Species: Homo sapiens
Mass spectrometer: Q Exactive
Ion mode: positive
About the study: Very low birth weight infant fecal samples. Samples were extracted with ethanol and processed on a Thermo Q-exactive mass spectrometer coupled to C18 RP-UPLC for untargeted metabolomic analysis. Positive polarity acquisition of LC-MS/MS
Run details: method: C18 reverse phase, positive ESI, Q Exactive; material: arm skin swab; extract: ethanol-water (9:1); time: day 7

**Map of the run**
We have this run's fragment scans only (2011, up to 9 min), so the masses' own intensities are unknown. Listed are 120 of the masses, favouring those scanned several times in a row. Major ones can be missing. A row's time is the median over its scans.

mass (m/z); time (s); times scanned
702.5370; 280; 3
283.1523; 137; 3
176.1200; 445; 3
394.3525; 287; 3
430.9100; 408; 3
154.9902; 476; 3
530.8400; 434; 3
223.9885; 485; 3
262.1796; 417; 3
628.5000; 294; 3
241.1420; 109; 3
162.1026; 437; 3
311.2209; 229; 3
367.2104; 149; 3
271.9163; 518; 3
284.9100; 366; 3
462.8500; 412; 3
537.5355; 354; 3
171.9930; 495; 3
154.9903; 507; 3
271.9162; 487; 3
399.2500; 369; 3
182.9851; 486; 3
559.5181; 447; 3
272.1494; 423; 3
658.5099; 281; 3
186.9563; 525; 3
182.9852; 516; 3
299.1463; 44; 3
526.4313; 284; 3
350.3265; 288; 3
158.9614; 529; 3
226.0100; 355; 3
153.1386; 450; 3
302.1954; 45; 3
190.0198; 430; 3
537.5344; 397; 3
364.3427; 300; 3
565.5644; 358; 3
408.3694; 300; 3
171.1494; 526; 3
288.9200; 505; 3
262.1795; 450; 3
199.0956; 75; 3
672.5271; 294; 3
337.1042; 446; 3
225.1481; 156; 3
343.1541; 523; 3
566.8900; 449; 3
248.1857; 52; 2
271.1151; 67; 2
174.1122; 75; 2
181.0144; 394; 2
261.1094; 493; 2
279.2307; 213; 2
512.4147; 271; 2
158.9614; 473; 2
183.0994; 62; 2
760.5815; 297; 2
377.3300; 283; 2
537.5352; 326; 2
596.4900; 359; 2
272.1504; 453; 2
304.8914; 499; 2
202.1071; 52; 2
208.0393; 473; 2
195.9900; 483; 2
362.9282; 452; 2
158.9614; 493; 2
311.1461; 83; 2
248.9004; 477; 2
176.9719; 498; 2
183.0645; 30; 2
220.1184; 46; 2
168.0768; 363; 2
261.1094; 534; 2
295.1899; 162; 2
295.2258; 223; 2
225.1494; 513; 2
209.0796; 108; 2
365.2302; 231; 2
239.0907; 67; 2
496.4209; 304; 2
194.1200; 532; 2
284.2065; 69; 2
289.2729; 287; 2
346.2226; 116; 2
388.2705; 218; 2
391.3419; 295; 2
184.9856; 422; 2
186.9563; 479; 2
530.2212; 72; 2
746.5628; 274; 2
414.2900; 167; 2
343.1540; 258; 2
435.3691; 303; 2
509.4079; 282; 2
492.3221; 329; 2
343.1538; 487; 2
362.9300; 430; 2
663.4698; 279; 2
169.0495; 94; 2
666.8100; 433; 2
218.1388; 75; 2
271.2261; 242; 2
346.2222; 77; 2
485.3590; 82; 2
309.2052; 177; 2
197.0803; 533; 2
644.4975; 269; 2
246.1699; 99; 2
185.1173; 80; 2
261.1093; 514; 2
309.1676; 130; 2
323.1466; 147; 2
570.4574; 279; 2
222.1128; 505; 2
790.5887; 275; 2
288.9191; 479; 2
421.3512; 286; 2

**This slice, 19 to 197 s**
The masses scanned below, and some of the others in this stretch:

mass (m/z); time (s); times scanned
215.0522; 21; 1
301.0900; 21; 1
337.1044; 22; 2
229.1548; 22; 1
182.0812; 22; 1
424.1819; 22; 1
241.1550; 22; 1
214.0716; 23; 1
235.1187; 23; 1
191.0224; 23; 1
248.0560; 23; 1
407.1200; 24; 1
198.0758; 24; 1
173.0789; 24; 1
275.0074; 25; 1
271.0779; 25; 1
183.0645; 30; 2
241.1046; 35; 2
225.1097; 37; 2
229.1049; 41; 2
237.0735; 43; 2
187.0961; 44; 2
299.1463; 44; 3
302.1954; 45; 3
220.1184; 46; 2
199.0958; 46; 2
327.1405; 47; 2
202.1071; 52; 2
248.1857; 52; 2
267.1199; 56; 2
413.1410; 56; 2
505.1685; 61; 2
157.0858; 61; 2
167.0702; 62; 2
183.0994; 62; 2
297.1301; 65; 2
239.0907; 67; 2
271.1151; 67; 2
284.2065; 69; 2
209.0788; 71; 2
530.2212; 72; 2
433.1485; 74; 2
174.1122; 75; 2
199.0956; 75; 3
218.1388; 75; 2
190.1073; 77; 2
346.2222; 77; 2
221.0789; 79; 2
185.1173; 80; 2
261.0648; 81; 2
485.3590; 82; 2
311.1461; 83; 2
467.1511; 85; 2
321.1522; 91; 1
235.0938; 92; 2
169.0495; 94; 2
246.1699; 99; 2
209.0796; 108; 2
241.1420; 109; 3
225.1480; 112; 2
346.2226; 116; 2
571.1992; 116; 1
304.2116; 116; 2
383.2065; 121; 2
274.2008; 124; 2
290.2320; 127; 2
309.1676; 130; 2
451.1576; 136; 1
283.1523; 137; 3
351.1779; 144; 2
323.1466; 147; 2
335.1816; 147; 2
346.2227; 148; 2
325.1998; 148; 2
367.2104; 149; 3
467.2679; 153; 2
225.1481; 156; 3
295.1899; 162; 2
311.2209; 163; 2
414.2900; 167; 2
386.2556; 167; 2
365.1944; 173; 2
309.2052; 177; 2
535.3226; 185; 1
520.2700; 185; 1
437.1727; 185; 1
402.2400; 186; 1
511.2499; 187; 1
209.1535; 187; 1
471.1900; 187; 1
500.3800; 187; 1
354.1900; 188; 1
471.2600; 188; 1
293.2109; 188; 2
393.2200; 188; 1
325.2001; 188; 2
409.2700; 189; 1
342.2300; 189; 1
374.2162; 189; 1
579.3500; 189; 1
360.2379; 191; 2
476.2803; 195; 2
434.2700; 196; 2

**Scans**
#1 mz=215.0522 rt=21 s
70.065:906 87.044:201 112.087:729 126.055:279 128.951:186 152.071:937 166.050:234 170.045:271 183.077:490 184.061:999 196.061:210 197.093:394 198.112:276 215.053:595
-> Small ions: 87.044 C4H7O2+. Formula: undetermined. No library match.

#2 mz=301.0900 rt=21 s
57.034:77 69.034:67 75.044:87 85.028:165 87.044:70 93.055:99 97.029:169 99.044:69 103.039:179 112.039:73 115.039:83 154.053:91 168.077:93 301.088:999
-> Small ions: 115.039 C5H7O3+, 112.039 C5H6NO2+, 103.039 C4H7O3+, 93.055 C3H9O3+, 87.044 C4H7O2+, 85.028 C4H5O2+, 75.044 C3H7O2+, 57.034 C3H5O+. Formula: undetermined. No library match.

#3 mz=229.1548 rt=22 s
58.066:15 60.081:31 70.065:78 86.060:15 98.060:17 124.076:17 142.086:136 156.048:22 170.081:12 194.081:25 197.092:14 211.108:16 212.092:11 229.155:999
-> Likely Tmap, CC(C(=O)N1CCCC1C(=O)[O-])[N+](C)(C)C (C11H21N2O3, [M]+).
Annotated peaks: 229.155 C11H21N2O3+ (precursor); 170.081 C8H12NO3+; 142.086 C7H12NO2+; 124.076 C7H10NO+; 98.060 C5H8NO+; 86.060 C4H8NO+; 70.065 C4H8N+ pyrrolinium (proline/pyrrolidine immonium); 60.081 C3H10N+ protonated trimethylamine; 58.066 C3H8N+
Ranked candidates for C11H20N2O3 [M]+: Tmap, CC(C(=O)N1CCCC1C(=O)[O-])[N+](C)(C)C 77%; none of these 23%

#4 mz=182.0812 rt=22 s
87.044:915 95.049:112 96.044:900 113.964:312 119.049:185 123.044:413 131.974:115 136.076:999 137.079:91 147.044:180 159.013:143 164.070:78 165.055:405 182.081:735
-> [M+H]+ of C9H11NO3; best candidate, uncertain: Tyrosine, NC(Cc1ccc(O)cc1)C(=O)O.
Annotated peaks: 182.081 C9H12NO3+ (precursor); 165.055 C9H9O3+; 164.070 C9H10NO2+; 147.044 C9H7O2+; 136.076 C8H10NO+; 123.044 C7H7O2+; 119.049 C8H7O+; 96.044 C5H6NO+; 95.049 C6H7O+; 87.044 C4H7O2+
Ranked candidates for C9H11NO3 [M+H]+: Tyrosine, NC(Cc1ccc(O)cc1)C(=O)O 67%; none of these 33%

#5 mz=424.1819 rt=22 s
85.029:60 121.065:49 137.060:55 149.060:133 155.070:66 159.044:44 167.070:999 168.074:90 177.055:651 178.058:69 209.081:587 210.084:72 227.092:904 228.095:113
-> Likely formula C17H26O11 ([M+NH4]+, ion C17H30NO11+).
Annotated peaks: 227.092 C11H15O5+; 209.081 C11H13O4+; 177.055 C10H9O3+; 167.070 C9H11O3+; 159.044 C10H7O2+; 155.070 C8H11O3+; 149.060 C9H9O2+; 137.060 C8H9O2+; 121.065 C8H9O+; 85.029 C4H5O2+
Ranked candidates for C17H26O11 [M+NH4]+: COc1cc(C(O)C(O)CO)cc(OC)c1OC1OC(CO)C(O)C(O)C1O 15%; COc1cc(C(O)C(CO)OC2OC(CO)C(O)C(O)C2O)cc(OC)c1O 13%; COc1cc(C(OC2OC(CO)C(O)C(O)C2O)C(O)CO)cc(OC)c1O 12%; COc1cc(C(O)C(O)COC2OC(CO)C(O)C(O)C2O)cc(OC)c1O 3%; none of these 57%

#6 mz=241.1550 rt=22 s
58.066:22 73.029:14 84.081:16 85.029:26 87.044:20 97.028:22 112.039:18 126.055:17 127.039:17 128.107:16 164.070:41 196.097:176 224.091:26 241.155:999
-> Best ion formula, uncertain: C12H21N2O3+.
Annotated peaks: 241.155 C12H21N2O3+ (precursor); 196.097 C10H14NO3+; 164.070 C9H10NO2+; 128.107 C7H14NO+; 127.039 C6H7O3+; 126.055 C6H8NO2+; 112.039 C5H6NO2+; 97.028 C5H5O2+; 87.044 C4H7O2+; 85.029 C4H5O2+; 84.081 C5H10N+; 73.029 C3H5O2+; 58.066 C3H8N+

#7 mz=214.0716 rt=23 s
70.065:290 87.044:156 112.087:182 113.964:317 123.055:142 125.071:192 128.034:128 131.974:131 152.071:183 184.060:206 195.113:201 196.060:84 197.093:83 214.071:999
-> Best ion formula, uncertain: C9H12NO5+.

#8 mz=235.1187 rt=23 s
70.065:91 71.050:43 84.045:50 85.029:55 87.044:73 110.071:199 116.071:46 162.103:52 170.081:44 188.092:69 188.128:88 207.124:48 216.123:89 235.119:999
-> [M+H]+ of C11H14N4O2; best candidate, uncertain: Cyclo(his-pro), O=C1C(Cc2cnc[nH]2)N=C(O)C2CCCN12.
Annotated peaks: 235.119 C11H15N4O2+ (precursor); 207.124 C10H15N4O+; 170.081 C6H10N4O2+•; 162.103 C9H12N3+; 116.071 C5H10NO2+; 110.071 C5H8N3+; 87.044 C4H7O2+; 85.029 C4H5O2+; 84.045 C4H6NO+; 71.050 C4H7O+; 70.065 C4H8N+
Ranked candidates for C11H14N4O2 [M+H]+: Cyclo(his-pro), O=C1C(Cc2cnc[nH]2)N=C(O)C2CCCN12 58%; none of these 42%

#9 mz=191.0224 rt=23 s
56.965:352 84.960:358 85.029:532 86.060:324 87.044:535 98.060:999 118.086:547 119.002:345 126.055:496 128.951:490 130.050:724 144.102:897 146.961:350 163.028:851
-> Neutral losses: CO to 163.028. Small ions: 130.050 C5H8NO3+, 87.044 C4H7O2+, 86.060 C4H8NO+, 85.029 C4H5O2+. Formula: undetermined. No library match.

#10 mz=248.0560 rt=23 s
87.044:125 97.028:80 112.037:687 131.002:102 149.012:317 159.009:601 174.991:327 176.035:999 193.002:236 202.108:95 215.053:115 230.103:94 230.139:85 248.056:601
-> Formula: undetermined. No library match.

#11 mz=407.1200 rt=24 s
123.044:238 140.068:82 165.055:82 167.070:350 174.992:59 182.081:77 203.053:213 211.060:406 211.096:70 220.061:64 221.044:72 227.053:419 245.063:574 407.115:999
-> Tentative formulas, best first: C18H23N4O3S2+ 0.12. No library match.

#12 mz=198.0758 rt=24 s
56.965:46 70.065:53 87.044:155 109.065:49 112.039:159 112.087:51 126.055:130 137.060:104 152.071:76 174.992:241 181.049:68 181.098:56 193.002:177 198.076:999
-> Likely calcium adduct ion: CaC3H16N3O4+.

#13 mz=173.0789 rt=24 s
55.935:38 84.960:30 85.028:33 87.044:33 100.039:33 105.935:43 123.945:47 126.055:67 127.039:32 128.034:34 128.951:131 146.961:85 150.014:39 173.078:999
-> Small ions: 128.034 C5H6NO3+, 100.039 C4H6NO2+. Formula: undetermined. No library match.

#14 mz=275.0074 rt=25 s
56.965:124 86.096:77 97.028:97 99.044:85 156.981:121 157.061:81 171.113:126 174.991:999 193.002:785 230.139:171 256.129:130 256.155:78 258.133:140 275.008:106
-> Reads as metal adduct ion. A better scan would help confirm this.

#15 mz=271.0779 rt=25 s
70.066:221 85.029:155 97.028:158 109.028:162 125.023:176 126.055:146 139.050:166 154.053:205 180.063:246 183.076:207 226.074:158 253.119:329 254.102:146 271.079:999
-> Small ions: 85.029 C4H5O2+, 70.066 C4H8N+. Formula: undetermined. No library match.

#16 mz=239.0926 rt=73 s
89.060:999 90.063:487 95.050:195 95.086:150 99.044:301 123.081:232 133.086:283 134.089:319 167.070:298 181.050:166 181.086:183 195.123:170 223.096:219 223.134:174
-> Likely formula C12H14O5 ([M+H]+, ion C12H15O5+).
Annotated peaks: 181.086 C10H13O3+; 181.050 C9H9O4+; 167.070 C9H11O3+; 123.081 C8H11O+; 99.044 C5H7O2+; 95.086 C7H11+; 95.050 C6H7O+; 89.060 C4H9O2+

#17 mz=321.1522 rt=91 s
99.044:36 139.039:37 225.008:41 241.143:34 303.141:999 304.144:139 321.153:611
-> Neutral losses: H2O to 303.141. Tentative formulas, best first: C18H25O3S+ 0.30. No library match.

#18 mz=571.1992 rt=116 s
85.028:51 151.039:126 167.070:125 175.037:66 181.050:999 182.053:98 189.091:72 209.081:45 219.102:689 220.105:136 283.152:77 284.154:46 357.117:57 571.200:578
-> Likely formula C26H34O14 ([M+H]+, ion C26H35O14+). A better scan would help confirm this.
Annotated peaks: 571.200 C26H35O14+ (precursor); 357.117 C16H21O9+; 219.102 C13H15O3+; 209.081 C11H13O4+; 189.091 C12H13O2+; 181.050 C9H9O4+; 167.070 C9H11O3+; 151.039 C8H7O3+; 85.028 C4H5O2+

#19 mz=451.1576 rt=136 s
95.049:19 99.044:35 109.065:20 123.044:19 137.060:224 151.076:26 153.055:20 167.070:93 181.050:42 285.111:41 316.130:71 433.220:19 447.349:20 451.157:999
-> Best ion formula, uncertain: C22H27O10+. A better scan would help confirm this.
Annotated peaks: 451.157 C22H27O10+ (precursor); 316.130 C18H20O5+•; 285.111 C17H17O4+; 181.050 C9H9O4+; 167.070 C9H11O3+; 153.055 C8H9O3+; 151.076 C9H11O2+; 137.060 C8H9O2+; 123.044 C7H7O2+; 109.065 C7H9O+; 99.044 C5H7O2+; 95.049 C6H7O+

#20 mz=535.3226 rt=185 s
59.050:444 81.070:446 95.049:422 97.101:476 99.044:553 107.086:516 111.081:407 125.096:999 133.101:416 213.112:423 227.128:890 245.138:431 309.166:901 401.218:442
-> Small ions: 133.101 C10H13+, 107.086 C8H11+, 97.101 C7H13+, 81.070 C6H9+, 59.050 C3H7O+. Tentative formulas, best first: C25H47N2O10+ 0.13. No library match.

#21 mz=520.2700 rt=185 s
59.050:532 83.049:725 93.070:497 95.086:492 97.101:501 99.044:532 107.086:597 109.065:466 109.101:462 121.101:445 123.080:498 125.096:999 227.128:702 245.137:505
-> Small ions: 121.101 C9H13+, 109.101 C8H13+, 107.086 C8H11+, 97.101 C7H13+, 95.086 C7H11+, 93.070 C7H9+, 59.050 C3H7O+. Tentative formulas, best first: C31H38NO6+ 0.26. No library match.

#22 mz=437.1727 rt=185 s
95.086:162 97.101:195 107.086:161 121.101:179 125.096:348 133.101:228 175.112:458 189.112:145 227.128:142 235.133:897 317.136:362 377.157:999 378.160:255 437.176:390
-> Small ions: 133.101 C10H13+, 121.101 C9H13+, 107.086 C8H11+, 97.101 C7H13+, 95.086 C7H11+. Formula: undetermined. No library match.

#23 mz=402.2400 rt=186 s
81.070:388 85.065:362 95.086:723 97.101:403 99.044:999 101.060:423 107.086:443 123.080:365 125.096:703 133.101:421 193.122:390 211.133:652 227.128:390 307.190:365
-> Small ions: 133.101 C10H13+, 107.086 C8H11+, 97.101 C7H13+, 95.086 C7H11+, 81.070 C6H9+. Formula: undetermined. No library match.

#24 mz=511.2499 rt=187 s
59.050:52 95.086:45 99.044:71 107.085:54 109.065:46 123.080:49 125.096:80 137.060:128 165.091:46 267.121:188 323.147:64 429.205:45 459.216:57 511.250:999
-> Best ion formula, uncertain: C24H40NaO10+.
Annotated peaks: 511.250 C24H40NaO10+ (precursor); 323.147 C15H24NaO6+; 267.121 C12H20NaO5+; 165.091 C10H13O2+; 137.060 C8H9O2+; 125.096 C8H13O+; 123.080 C8H11O+; 109.065 C7H9O+; 107.085 C8H11+; 99.044 C5H7O2+; 95.086 C7H11+; 59.050 C3H7O+

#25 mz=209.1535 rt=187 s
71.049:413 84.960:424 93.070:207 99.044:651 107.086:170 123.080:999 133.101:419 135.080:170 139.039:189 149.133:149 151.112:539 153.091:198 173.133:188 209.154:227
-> Likely formula C13H20O2 ([M+H]+, ion C13H21O2+).
Annotated peaks: 209.154 C13H21O2+ (precursor); 173.133 C13H17+; 153.091 C9H13O2+; 151.112 C10H15O+; 149.133 C11H17+; 135.080 C9H11O+; 133.101 C10H13+; 123.080 C8H11O+; 107.086 C8H11+; 99.044 C5H7O2+; 93.070 C7H9+; 71.049 C4H7O+
Ranked candidates for C13H20O2 [M+H]+: CC(=O)C=CC12OC1(C)CCCC2(C)C 7%; CC(=O)C=CC1C(C)=CC(O)CC1(C)C 6%; none of these 87%

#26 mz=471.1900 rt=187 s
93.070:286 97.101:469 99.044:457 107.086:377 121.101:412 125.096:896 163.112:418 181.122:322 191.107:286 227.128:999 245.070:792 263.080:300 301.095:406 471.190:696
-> Small ions: 121.101 C9H13+, 107.086 C8H11+, 97.101 C7H13+, 93.070 C7H9+. Formula: undetermined. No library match.

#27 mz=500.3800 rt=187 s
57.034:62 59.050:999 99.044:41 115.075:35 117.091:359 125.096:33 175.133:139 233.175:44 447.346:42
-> [M+NH4]+ of C24H50O9; best candidate, uncertain: PPG (8), CC(O)COC(C)COC(C)COC(C)COC(C)COC(C)COC(C)COC(C)CO.
Annotated peaks: 233.175 C12H25O4+; 175.133 C9H19O3+; 117.091 C6H13O2+; 99.044 C5H7O2+; 59.050 C3H7O+; 57.034 C3H5O+
Ranked candidates for C24H50O9 [M+NH4]+: PPG (8), CC(O)COC(C)COC(C)COC(C)COC(C)COC(C)COC(C)COC(C)CO 70%; CC(O)COC(C)COC(C)COC(C)COCC(C)OCC(C)OCC(C)OCC(C)O 6%; none of these 24%

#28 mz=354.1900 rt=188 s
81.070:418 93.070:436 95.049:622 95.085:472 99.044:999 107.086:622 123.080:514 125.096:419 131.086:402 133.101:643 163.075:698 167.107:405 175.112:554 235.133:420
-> Tentative formulas, best first: C18H28NO6+ 0.65. If C18H28NO6+: peaks explained: 235.133 C14H19O3+, 175.112 C12H15O+, 167.107 C10H15O2+, 163.075 C10H11O2+, 133.101 C10H13+, 131.086 C10H11+, 125.096 C8H13O+, 123.080 C8H11O+, 107.086 C8H11+, 99.044 C5H7O2+, 95.085 C7H11+, 95.049 C6H7O+, 93.070 C7H9+, 81.070 C6H9+. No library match. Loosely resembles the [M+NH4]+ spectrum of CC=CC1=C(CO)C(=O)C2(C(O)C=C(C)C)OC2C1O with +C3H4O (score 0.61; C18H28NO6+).

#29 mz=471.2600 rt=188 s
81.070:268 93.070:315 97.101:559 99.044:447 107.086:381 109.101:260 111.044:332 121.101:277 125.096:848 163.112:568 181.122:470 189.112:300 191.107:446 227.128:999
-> Best ion formula, uncertain: C24H39O9+.
Annotated peaks: 227.128 C12H19O4+; 191.107 C12H15O2+; 189.112 C9H17O4+; 181.122 C11H17O2+; 163.112 C11H15O+; 125.096 C8H13O+; 121.101 C9H13+; 111.044 C6H7O2+; 109.101 C8H13+; 107.086 C8H11+; 99.044 C5H7O2+; 97.101 C7H13+; 93.070 C7H9+; 81.070 C6H9+

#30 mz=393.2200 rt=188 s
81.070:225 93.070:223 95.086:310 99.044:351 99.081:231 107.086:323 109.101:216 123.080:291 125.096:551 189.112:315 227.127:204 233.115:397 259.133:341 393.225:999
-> Small ions: 109.101 C8H13+, 107.086 C8H11+, 95.086 C7H11+, 93.070 C7H9+, 81.070 C6H9+. Formula: undetermined. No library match.

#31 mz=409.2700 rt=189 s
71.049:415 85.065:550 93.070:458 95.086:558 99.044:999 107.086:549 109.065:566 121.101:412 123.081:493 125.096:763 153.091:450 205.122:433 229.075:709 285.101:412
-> Small ions: 121.101 C9H13+, 107.086 C8H11+, 95.086 C7H11+, 93.070 C7H9+. Tentative formulas, best first: C22H37N2O5+ 0.23. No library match.

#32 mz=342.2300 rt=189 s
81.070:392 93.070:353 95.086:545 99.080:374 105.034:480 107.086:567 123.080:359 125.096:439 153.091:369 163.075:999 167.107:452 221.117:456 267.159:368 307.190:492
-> Likely formula C18H28O5 ([M+NH4]+, ion C18H32NO5+). A better scan would help confirm this.
Annotated peaks: 307.190 C18H27O4+; 267.159 C15H23O4+; 167.107 C10H15O2+; 163.075 C10H11O2+; 153.091 C9H13O2+; 125.096 C8H13O+; 123.080 C8H11O+; 107.086 C8H11+; 105.034 C7H5O+; 99.080 C6H11O+; 95.086 C7H11+; 93.070 C7H9+; 81.070 C6H9+

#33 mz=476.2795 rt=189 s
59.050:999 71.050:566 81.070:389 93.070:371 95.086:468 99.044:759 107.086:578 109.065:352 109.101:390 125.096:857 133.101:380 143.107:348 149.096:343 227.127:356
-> Small ions: 133.101 C10H13+, 109.101 C8H13+, 107.086 C8H11+, 95.086 C7H11+, 93.070 C7H9+, 81.070 C6H9+, 59.050 C3H7O+. Tentative formulas, best first: C30H38NO4+ 0.47. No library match.

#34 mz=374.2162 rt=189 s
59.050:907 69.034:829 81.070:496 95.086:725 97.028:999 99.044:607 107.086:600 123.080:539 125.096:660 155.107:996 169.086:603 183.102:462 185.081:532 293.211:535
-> Best ion formula, uncertain: C18H32NO7+. A better scan would help confirm this.
Annotated peaks: 185.081 C9H13O4+; 183.102 C10H15O3+; 169.086 C9H13O3+; 155.107 C9H15O2+; 125.096 C8H13O+; 123.080 C8H11O+; 107.086 C8H11+; 99.044 C5H7O2+; 97.028 C5H5O2+; 95.086 C7H11+; 81.070 C6H9+; 69.034 C4H5O+; 59.050 C3H7O+

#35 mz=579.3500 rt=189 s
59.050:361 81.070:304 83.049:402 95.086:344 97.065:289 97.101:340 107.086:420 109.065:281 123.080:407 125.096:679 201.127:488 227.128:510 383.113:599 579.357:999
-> Small ions: 107.086 C8H11+, 97.101 C7H13+, 95.086 C7H11+, 81.070 C6H9+, 59.050 C3H7O+. Formula: undetermined. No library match.

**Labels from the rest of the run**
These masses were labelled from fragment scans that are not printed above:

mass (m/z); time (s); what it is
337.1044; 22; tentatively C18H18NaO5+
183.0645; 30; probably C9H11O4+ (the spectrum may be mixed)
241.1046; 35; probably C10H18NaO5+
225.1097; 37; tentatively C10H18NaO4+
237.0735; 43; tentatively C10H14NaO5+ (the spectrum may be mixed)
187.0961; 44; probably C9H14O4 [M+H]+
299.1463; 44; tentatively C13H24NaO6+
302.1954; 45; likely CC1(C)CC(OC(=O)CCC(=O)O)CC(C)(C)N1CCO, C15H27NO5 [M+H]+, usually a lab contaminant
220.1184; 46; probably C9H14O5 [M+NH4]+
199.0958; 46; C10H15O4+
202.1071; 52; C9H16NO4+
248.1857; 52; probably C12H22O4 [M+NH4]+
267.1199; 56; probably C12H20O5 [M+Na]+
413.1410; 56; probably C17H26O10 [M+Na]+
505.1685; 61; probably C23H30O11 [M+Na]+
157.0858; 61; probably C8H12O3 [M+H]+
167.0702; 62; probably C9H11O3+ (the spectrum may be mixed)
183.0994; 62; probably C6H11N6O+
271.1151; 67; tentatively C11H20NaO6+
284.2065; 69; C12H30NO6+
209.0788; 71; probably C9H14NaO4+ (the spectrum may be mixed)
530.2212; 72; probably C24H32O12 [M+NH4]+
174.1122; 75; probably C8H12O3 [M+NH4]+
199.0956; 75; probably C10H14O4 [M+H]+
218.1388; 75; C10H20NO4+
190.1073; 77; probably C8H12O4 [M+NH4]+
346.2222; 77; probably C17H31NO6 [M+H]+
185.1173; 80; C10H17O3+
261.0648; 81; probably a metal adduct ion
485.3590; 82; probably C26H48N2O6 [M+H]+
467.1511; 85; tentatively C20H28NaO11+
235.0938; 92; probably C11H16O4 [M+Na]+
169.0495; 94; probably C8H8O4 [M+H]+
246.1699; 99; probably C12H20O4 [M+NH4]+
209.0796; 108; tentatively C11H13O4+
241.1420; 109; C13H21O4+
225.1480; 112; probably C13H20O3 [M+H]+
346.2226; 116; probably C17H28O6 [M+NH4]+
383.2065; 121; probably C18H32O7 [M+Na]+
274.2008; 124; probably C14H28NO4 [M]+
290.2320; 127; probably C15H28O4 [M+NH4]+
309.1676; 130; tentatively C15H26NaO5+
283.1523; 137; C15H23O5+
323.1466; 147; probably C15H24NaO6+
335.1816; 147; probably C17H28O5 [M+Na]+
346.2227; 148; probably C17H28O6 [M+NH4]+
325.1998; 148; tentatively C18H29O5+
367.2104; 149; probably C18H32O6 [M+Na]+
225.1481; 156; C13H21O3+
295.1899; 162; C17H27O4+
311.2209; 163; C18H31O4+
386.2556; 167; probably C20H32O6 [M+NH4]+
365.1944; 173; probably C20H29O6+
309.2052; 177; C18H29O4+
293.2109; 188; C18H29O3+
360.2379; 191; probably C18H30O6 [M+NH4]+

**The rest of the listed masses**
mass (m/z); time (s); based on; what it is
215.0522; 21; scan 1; no label
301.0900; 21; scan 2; no label
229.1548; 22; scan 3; likely Tmap, C11H21N2O3 [M]+
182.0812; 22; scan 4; tentatively Tyrosine, C9H11NO3 [M+H]+
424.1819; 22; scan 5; probably C17H26O11 [M+NH4]+
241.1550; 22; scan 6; tentatively C12H21N2O3+
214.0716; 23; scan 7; tentatively C9H12NO5+
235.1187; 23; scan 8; tentatively Cyclo(his-pro), C11H14N4O2 [M+H]+
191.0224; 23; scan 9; no label
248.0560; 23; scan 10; no label
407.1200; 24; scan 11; no label
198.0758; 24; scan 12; probably a calcium adduct ion
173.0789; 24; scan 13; no label
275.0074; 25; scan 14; probably a metal adduct ion
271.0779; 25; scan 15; no label
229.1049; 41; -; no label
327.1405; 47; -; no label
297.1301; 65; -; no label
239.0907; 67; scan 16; probably C12H14O5 [M+H]+
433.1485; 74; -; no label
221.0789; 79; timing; probably [M+Na]+ of the molecule that gives 199.0956 (C10H14O4)
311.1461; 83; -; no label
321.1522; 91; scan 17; no label
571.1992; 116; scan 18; probably C26H34O14 [M+H]+
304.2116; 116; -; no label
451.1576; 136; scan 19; tentatively C22H27O10+
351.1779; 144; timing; probably [M+Na]+ of the molecule that gives 346.2227 (C17H28O6)
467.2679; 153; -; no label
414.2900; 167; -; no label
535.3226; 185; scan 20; no label
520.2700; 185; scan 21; no label
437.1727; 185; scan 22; no label
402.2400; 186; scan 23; no label
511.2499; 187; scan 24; tentatively C24H40NaO10+
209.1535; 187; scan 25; probably C13H20O2 [M+H]+
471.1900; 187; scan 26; no label
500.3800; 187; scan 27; tentatively PPG (8), C24H50O9 [M+NH4]+, usually a lab contaminant
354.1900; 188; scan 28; no label
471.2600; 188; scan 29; tentatively C24H39O9+
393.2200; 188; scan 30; no label
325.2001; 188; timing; probably [M+H-H2O]+ of the molecule that gives 360.2379 (C18H30O6)
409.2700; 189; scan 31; no label
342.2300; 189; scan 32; probably C18H28O5 [M+NH4]+
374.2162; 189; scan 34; tentatively C18H32NO7+
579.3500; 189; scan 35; no label
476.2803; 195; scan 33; no label
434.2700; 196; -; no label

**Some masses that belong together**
- At 75 s, 2 masses probably come from one molecule, C10H14O4: 199.0956 [M+H]+ and 221.0789 [M+Na]+.
- At 148 s, 2 masses probably come from one molecule, C17H28O6: 346.2227 [M+NH4]+ and 351.1779 [M+Na]+.
- At 191 s, 2 masses probably come from one molecule, C18H30O6: 360.2379 [M+NH4]+ and 325.2001 [M+H-H2O]+.